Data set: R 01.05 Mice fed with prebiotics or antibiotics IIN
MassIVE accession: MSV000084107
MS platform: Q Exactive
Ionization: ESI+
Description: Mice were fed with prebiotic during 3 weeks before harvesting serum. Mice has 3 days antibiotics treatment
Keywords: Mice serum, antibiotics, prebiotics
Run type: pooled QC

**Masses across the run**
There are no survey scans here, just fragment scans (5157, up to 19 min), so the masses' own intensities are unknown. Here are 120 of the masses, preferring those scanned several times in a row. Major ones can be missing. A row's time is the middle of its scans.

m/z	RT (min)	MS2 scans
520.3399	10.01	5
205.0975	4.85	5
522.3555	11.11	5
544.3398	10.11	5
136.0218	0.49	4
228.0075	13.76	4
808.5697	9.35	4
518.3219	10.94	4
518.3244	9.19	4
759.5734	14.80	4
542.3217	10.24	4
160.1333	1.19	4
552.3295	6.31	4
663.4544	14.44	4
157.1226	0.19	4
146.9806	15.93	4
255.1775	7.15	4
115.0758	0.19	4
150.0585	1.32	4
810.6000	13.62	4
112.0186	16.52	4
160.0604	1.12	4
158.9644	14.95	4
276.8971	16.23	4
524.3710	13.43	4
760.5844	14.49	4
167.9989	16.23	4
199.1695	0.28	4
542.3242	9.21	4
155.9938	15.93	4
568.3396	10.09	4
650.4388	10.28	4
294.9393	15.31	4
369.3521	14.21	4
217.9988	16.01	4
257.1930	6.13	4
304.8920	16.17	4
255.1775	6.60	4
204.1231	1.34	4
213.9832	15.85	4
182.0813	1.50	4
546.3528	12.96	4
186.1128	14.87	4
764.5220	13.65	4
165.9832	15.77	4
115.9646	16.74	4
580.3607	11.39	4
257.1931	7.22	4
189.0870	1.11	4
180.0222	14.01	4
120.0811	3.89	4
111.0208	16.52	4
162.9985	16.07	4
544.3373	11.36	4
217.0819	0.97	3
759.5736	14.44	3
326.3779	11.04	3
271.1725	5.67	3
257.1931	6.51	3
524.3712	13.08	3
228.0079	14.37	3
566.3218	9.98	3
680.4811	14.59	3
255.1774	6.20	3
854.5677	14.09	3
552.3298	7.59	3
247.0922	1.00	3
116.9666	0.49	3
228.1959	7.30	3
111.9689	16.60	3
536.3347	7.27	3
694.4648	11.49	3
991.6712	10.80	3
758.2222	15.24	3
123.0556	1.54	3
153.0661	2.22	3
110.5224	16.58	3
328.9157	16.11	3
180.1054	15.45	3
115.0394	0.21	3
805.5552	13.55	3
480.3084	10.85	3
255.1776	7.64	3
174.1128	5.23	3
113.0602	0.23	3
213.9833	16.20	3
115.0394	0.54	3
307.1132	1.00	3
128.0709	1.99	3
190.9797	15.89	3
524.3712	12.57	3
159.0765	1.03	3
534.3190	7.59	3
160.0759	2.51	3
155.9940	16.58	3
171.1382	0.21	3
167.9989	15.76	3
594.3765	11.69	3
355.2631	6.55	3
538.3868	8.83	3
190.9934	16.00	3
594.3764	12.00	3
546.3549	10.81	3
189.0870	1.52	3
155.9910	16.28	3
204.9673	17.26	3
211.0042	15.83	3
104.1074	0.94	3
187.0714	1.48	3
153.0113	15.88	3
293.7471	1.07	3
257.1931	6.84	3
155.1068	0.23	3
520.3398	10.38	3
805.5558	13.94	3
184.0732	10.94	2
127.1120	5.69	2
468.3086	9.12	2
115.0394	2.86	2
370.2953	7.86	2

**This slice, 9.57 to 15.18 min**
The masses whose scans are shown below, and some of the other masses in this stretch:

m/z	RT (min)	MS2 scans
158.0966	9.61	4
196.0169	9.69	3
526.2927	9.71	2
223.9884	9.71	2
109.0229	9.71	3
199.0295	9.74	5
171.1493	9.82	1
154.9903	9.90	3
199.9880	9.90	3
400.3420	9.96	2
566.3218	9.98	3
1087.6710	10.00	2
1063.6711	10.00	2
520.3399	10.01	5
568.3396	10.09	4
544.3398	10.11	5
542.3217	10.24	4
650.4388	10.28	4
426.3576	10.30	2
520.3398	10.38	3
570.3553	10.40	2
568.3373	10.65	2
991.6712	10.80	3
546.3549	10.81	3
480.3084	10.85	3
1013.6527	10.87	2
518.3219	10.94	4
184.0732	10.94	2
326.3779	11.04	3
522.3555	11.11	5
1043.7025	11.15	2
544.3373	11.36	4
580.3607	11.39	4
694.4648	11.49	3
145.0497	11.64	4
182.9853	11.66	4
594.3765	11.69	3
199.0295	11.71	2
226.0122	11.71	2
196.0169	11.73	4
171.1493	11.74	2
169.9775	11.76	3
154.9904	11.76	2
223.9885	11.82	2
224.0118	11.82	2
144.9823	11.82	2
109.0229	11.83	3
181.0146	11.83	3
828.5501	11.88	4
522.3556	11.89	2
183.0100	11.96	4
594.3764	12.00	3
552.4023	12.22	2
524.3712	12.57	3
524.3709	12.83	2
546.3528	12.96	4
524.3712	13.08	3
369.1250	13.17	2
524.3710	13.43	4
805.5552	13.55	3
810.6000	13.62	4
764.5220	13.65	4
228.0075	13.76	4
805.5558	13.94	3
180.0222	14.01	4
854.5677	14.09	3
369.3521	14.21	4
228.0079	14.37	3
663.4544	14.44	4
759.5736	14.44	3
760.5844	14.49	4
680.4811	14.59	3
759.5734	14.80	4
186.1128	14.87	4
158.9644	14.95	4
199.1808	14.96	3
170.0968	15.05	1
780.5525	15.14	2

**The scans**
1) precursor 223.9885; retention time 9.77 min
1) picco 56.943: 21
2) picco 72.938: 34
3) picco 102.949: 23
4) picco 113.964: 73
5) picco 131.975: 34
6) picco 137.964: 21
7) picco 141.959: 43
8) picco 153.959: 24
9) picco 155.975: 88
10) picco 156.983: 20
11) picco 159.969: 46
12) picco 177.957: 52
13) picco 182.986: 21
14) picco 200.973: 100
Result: Reads as inorganic or metal-containing ion.

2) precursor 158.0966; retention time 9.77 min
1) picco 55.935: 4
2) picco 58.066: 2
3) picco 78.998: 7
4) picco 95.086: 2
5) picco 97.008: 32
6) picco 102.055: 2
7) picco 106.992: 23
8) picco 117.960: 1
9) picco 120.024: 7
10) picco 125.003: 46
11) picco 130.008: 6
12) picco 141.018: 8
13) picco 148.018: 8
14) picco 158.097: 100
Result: Tentative composition C11H12N+. May be an in-source fragment. Some main peaks are unassigned, so the spectrum may be mixed.

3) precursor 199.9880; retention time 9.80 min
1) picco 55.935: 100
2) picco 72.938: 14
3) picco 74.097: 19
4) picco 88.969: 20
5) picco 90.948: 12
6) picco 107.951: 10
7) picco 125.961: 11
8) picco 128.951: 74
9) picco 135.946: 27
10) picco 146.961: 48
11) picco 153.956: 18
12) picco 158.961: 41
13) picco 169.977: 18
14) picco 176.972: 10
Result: Reads as inorganic or metal-containing ion.

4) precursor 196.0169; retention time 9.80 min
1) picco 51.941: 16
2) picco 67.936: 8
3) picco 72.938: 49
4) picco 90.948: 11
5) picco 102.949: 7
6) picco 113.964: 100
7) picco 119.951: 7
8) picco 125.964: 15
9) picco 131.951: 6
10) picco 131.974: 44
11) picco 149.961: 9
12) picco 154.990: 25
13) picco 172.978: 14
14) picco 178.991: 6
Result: Reads as inorganic or metal-containing ion.

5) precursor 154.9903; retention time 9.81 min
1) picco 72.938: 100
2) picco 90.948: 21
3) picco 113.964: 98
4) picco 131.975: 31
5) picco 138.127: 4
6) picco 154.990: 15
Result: Reads as inorganic or metal-containing ion.

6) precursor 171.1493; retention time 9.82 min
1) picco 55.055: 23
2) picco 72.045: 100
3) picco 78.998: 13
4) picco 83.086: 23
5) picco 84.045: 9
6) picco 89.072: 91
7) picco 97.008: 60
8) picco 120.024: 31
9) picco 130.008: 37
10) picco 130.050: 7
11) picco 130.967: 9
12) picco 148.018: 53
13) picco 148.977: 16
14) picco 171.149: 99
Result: Fragments: 89.072 C3H9N2O+, 72.045 C3H6NO+. Likely formula C9H18N2O ([M+H]+, ion C9H19N2O+).
Chance of each structure for C9H18N2O [M+H]+: 43% 3-Cyclohexyl-1,1-dimethylurea, CN(C)C(=O)NC1CCCCC1; 57% none of these

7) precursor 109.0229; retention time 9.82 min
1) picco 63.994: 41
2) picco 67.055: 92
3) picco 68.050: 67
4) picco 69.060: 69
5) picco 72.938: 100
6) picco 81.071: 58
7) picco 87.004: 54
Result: Reads as inorganic or metal-containing ion. A better scan would help confirm this.

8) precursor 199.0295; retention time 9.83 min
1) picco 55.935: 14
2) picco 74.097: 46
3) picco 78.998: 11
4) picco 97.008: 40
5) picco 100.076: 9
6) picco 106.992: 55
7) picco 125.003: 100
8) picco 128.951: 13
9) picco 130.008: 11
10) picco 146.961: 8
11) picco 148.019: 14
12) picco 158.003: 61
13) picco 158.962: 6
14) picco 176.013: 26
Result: No confident formula. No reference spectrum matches.

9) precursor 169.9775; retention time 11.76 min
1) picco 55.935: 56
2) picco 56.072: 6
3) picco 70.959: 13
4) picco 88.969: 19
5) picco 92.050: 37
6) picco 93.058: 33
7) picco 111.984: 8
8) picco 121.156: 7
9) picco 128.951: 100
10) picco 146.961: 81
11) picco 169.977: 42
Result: Reads as inorganic or metal-containing ion.

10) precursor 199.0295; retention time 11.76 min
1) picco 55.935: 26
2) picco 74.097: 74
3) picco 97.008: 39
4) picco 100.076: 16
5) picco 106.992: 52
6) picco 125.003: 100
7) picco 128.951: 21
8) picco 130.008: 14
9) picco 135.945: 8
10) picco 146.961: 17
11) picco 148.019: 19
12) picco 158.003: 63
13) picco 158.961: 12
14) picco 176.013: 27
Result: No confident formula. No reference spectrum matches.

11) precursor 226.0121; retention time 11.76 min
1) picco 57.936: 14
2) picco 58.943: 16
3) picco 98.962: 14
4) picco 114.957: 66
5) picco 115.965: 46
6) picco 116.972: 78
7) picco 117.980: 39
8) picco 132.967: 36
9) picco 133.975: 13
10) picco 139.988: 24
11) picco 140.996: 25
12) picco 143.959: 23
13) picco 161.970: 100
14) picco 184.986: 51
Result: Reads as inorganic or metal-containing ion.

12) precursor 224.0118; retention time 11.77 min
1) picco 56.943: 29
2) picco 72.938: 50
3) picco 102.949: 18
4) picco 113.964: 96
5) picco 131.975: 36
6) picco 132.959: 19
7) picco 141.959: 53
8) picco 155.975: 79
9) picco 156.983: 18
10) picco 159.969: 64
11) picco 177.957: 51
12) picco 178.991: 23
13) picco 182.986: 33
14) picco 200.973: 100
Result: Reads as inorganic or metal-containing ion.

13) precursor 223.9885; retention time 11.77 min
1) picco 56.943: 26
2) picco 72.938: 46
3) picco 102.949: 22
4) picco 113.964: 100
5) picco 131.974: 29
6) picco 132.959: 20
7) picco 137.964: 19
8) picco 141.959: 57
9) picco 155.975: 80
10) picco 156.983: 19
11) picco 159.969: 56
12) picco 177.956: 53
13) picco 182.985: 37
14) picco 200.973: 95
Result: Reads as inorganic or metal-containing ion.

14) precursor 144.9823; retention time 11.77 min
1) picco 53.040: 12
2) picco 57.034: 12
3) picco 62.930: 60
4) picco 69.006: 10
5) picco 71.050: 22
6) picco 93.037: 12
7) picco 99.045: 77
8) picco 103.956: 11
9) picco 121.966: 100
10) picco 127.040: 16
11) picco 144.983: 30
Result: Reads as inorganic or metal-containing ion. A better scan would help confirm this.

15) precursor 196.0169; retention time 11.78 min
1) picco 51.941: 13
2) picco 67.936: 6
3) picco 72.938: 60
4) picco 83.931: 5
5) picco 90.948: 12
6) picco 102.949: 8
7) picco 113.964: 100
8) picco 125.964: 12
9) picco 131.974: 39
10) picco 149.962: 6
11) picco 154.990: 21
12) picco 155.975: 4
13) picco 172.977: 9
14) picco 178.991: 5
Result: Reads as inorganic or metal-containing ion.

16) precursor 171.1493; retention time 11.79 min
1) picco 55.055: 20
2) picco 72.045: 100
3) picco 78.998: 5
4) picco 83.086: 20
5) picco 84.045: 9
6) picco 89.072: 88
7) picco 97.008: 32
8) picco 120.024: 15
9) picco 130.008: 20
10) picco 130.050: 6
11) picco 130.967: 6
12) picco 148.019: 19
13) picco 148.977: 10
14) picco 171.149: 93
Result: Assigned ions: 89.072 C3H9N2O+, 83.086 C6H11+, 72.045 C3H6NO+, 55.055 C4H7+. Likely formula C9H18N2O ([M+H]+, ion C9H19N2O+).
Chance of each structure for C9H18N2O [M+H]+: 43% 3-Cyclohexyl-1,1-dimethylurea, CN(C)C(=O)NC1CCCCC1; 57% none of these

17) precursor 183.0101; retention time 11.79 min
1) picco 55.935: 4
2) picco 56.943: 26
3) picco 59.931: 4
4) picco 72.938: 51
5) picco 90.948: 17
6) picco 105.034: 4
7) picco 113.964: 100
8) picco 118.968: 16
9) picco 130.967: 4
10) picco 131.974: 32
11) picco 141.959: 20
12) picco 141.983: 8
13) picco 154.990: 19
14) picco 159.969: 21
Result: Reads as inorganic or metal-containing ion.

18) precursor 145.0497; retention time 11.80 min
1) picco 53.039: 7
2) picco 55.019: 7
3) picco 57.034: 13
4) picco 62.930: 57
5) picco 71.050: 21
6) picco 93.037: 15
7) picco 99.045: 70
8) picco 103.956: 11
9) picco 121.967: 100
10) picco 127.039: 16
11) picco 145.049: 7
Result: Mass differences fit H2O to 127.039, CH2O2 to 99.045, C2H2O3 to 71.050. Composition C6H9O4+; not identified further. A better scan would help confirm this. Some main peaks are unassigned, so the spectrum may be mixed.

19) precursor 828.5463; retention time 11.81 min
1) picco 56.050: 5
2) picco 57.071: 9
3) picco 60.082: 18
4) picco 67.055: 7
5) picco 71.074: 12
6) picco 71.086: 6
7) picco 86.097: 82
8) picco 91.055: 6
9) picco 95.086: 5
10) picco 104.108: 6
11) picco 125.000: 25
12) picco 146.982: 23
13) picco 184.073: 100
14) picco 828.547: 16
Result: No confident formula. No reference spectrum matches.

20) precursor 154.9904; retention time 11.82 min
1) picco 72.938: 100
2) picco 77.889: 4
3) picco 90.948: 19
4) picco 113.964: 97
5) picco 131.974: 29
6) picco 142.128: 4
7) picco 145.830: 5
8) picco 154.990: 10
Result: Reads as inorganic or metal-containing ion.

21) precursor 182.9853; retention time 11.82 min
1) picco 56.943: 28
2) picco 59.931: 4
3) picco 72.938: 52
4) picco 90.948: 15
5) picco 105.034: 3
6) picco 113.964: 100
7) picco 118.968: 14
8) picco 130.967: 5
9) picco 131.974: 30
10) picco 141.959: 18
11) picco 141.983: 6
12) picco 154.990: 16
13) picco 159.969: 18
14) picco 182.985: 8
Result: Reads as inorganic or metal-containing ion.

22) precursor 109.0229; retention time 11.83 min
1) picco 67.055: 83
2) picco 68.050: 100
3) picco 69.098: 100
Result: Reads as inorganic or metal-containing ion. A better scan would help confirm this.

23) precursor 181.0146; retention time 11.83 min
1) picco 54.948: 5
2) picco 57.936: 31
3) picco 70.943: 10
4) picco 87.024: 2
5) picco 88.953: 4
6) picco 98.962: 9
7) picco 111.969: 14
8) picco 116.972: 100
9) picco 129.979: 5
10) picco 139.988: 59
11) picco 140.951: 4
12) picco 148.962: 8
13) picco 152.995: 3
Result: Reads as inorganic or metal-containing ion.

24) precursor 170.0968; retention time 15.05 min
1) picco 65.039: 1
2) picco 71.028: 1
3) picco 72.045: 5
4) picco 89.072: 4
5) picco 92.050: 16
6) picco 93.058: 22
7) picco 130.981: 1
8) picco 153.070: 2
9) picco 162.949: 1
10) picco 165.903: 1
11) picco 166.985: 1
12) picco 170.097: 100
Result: Fragment formulas: 153.070 C12H9+, 92.050 C6H6N+, 65.039 C5H5+. Composition C12H12N+; not identified further. Likely class: Benzene and substituted derivatives.

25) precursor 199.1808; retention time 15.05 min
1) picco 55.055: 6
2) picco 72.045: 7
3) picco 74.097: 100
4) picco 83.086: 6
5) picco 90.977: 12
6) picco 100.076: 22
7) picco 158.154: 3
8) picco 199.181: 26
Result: Fragment formulas: 100.076 C5H10NO+, 74.097 C4H12N+, 72.045 C3H6NO+, 55.055 C4H7+. Likely formula C11H22N2O ([M+H]+, ion C11H23N2O+). Likely class: Organic carbonic acids and derivatives.
Chance of each structure for C11H22N2O [M+H]+: 20% 3-cyclohexyl-1,1-diethylurea, CCN(CC)C(=O)NC1CCCCC1; 80% none of these

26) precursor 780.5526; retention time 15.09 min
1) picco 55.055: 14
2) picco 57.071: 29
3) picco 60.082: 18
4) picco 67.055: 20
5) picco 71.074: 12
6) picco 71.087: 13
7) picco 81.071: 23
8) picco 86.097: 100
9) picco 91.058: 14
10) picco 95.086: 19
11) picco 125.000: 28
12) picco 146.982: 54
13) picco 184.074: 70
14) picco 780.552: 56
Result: Lipid PC 34:2 (C42H80NO8P, [M+Na]+); chains and positions are not fixed. This ion alone may not settle the call.

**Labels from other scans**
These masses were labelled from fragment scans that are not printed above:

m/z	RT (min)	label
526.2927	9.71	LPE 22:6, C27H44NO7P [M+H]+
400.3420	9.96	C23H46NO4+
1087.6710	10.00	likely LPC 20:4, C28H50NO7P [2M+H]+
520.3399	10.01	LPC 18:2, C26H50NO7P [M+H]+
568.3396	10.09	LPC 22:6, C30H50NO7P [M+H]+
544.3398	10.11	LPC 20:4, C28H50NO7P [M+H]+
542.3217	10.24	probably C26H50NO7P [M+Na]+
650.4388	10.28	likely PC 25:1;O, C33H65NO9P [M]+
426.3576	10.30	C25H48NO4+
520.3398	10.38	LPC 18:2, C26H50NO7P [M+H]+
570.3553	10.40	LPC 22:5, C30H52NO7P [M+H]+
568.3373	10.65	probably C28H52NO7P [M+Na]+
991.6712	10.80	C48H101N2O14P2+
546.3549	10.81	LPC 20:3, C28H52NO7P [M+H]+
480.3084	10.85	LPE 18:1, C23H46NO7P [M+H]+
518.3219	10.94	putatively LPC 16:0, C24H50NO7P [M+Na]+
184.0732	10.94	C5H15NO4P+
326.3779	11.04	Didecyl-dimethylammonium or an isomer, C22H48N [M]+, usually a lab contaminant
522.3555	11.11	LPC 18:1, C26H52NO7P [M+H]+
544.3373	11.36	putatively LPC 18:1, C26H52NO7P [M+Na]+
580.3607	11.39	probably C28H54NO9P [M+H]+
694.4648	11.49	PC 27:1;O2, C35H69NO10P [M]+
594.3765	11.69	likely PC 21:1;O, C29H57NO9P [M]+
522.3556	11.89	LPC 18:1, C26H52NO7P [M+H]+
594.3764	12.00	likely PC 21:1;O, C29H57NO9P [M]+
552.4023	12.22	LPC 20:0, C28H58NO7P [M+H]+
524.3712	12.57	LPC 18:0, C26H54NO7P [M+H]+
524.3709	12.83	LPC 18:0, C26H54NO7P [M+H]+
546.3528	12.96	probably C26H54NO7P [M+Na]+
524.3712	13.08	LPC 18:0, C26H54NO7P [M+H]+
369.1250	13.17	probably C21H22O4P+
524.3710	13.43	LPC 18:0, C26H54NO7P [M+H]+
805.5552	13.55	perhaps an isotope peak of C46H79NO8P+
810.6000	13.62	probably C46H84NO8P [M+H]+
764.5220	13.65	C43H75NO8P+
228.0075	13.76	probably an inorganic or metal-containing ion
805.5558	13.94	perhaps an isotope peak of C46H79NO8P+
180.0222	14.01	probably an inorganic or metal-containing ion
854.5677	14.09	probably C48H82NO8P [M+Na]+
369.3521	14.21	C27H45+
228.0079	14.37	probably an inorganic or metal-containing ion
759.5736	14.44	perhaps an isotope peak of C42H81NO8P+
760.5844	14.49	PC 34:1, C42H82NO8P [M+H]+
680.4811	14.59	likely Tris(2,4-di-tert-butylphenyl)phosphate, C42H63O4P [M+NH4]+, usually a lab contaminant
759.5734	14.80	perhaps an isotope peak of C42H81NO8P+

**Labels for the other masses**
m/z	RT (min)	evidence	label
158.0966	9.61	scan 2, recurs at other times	tentatively C11H12N+ (the spectrum may be mixed) (perhaps background, or a peak's tail)
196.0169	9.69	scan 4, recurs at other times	probably an inorganic or metal-containing ion (perhaps background, or a peak's tail)
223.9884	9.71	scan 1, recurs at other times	probably an inorganic or metal-containing ion (perhaps background, or a peak's tail)
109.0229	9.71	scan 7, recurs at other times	probably an inorganic or metal-containing ion (perhaps background, or a peak's tail)
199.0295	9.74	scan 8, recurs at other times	unknown (perhaps background, or a peak's tail)
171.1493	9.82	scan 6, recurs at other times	probably C9H18N2O [M+H]+ (perhaps background, or a peak's tail)
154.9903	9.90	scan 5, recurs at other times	probably an inorganic or metal-containing ion (perhaps background, or a peak's tail)
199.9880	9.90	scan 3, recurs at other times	probably an inorganic or metal-containing ion (perhaps background, or a peak's tail)
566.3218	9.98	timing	probably [M+Na]+ of the molecule that gives 1087.6710 (likely LPC 20:4)
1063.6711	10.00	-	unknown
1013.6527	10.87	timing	probably [2M+Na]+ of the molecule that gives 518.3219 (putatively LPC 16:0)
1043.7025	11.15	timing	probably [2M+H]+ of the molecule that gives 522.3555 (LPC 18:1)
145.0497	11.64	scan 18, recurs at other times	probably C6H9O4+ (the spectrum may be mixed) (perhaps background, or a peak's tail)
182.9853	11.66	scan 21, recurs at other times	probably an inorganic or metal-containing ion (perhaps background, or a peak's tail)
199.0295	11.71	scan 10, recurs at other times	unknown (perhaps background, or a peak's tail)
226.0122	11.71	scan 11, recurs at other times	probably an inorganic or metal-containing ion (perhaps background, or a peak's tail)
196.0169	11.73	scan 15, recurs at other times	probably an inorganic or metal-containing ion (perhaps background, or a peak's tail)
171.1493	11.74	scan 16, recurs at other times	probably C9H18N2O [M+H]+ (perhaps background, or a peak's tail)
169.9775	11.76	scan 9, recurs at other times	probably an inorganic or metal-containing ion (perhaps background, or a peak's tail)
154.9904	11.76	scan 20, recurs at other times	probably an inorganic or metal-containing ion (perhaps background, or a peak's tail)
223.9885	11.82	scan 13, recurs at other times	probably an inorganic or metal-containing ion (perhaps background, or a peak's tail)
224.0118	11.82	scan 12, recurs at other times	probably an inorganic or metal-containing ion (perhaps background, or a peak's tail)
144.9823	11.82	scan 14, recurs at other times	probably an inorganic or metal-containing ion (perhaps background, or a peak's tail)
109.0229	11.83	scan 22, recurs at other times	probably an inorganic or metal-containing ion (perhaps background, or a peak's tail)
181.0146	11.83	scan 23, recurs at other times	probably an inorganic or metal-containing ion (perhaps background, or a peak's tail)
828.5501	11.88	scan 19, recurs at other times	unknown (perhaps background, or a peak's tail)
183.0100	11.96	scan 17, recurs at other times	probably an inorganic or metal-containing ion (perhaps background, or a peak's tail)
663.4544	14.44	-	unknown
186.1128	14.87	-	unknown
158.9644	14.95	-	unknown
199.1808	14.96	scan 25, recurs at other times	probably C11H22N2O [M+H]+ (perhaps background, or a peak's tail)
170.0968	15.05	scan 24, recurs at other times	C12H12N+ (perhaps background, or a peak's tail)
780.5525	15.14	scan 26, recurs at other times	likely PC 34:2, C42H80NO8P [M+Na]+ (perhaps background, or a peak's tail)

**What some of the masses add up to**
- At 10.00 min, 2 masses probably come from one molecule, likely LPC 20:4 (C28H50NO7P): 1087.6710 [2M+H]+ and 566.3218 [M+Na]+.
- At 10.94 min, 2 masses probably come from one molecule, putatively LPC 16:0 (C24H50NO7P): 518.3219 [M+Na]+ and 1013.6527 [2M+Na]+.
- At 11.11 min, 2 masses probably come from one molecule, LPC 18:1 (C26H52NO7P): 522.3555 [M+H]+ and 1043.7025 [2M+H]+.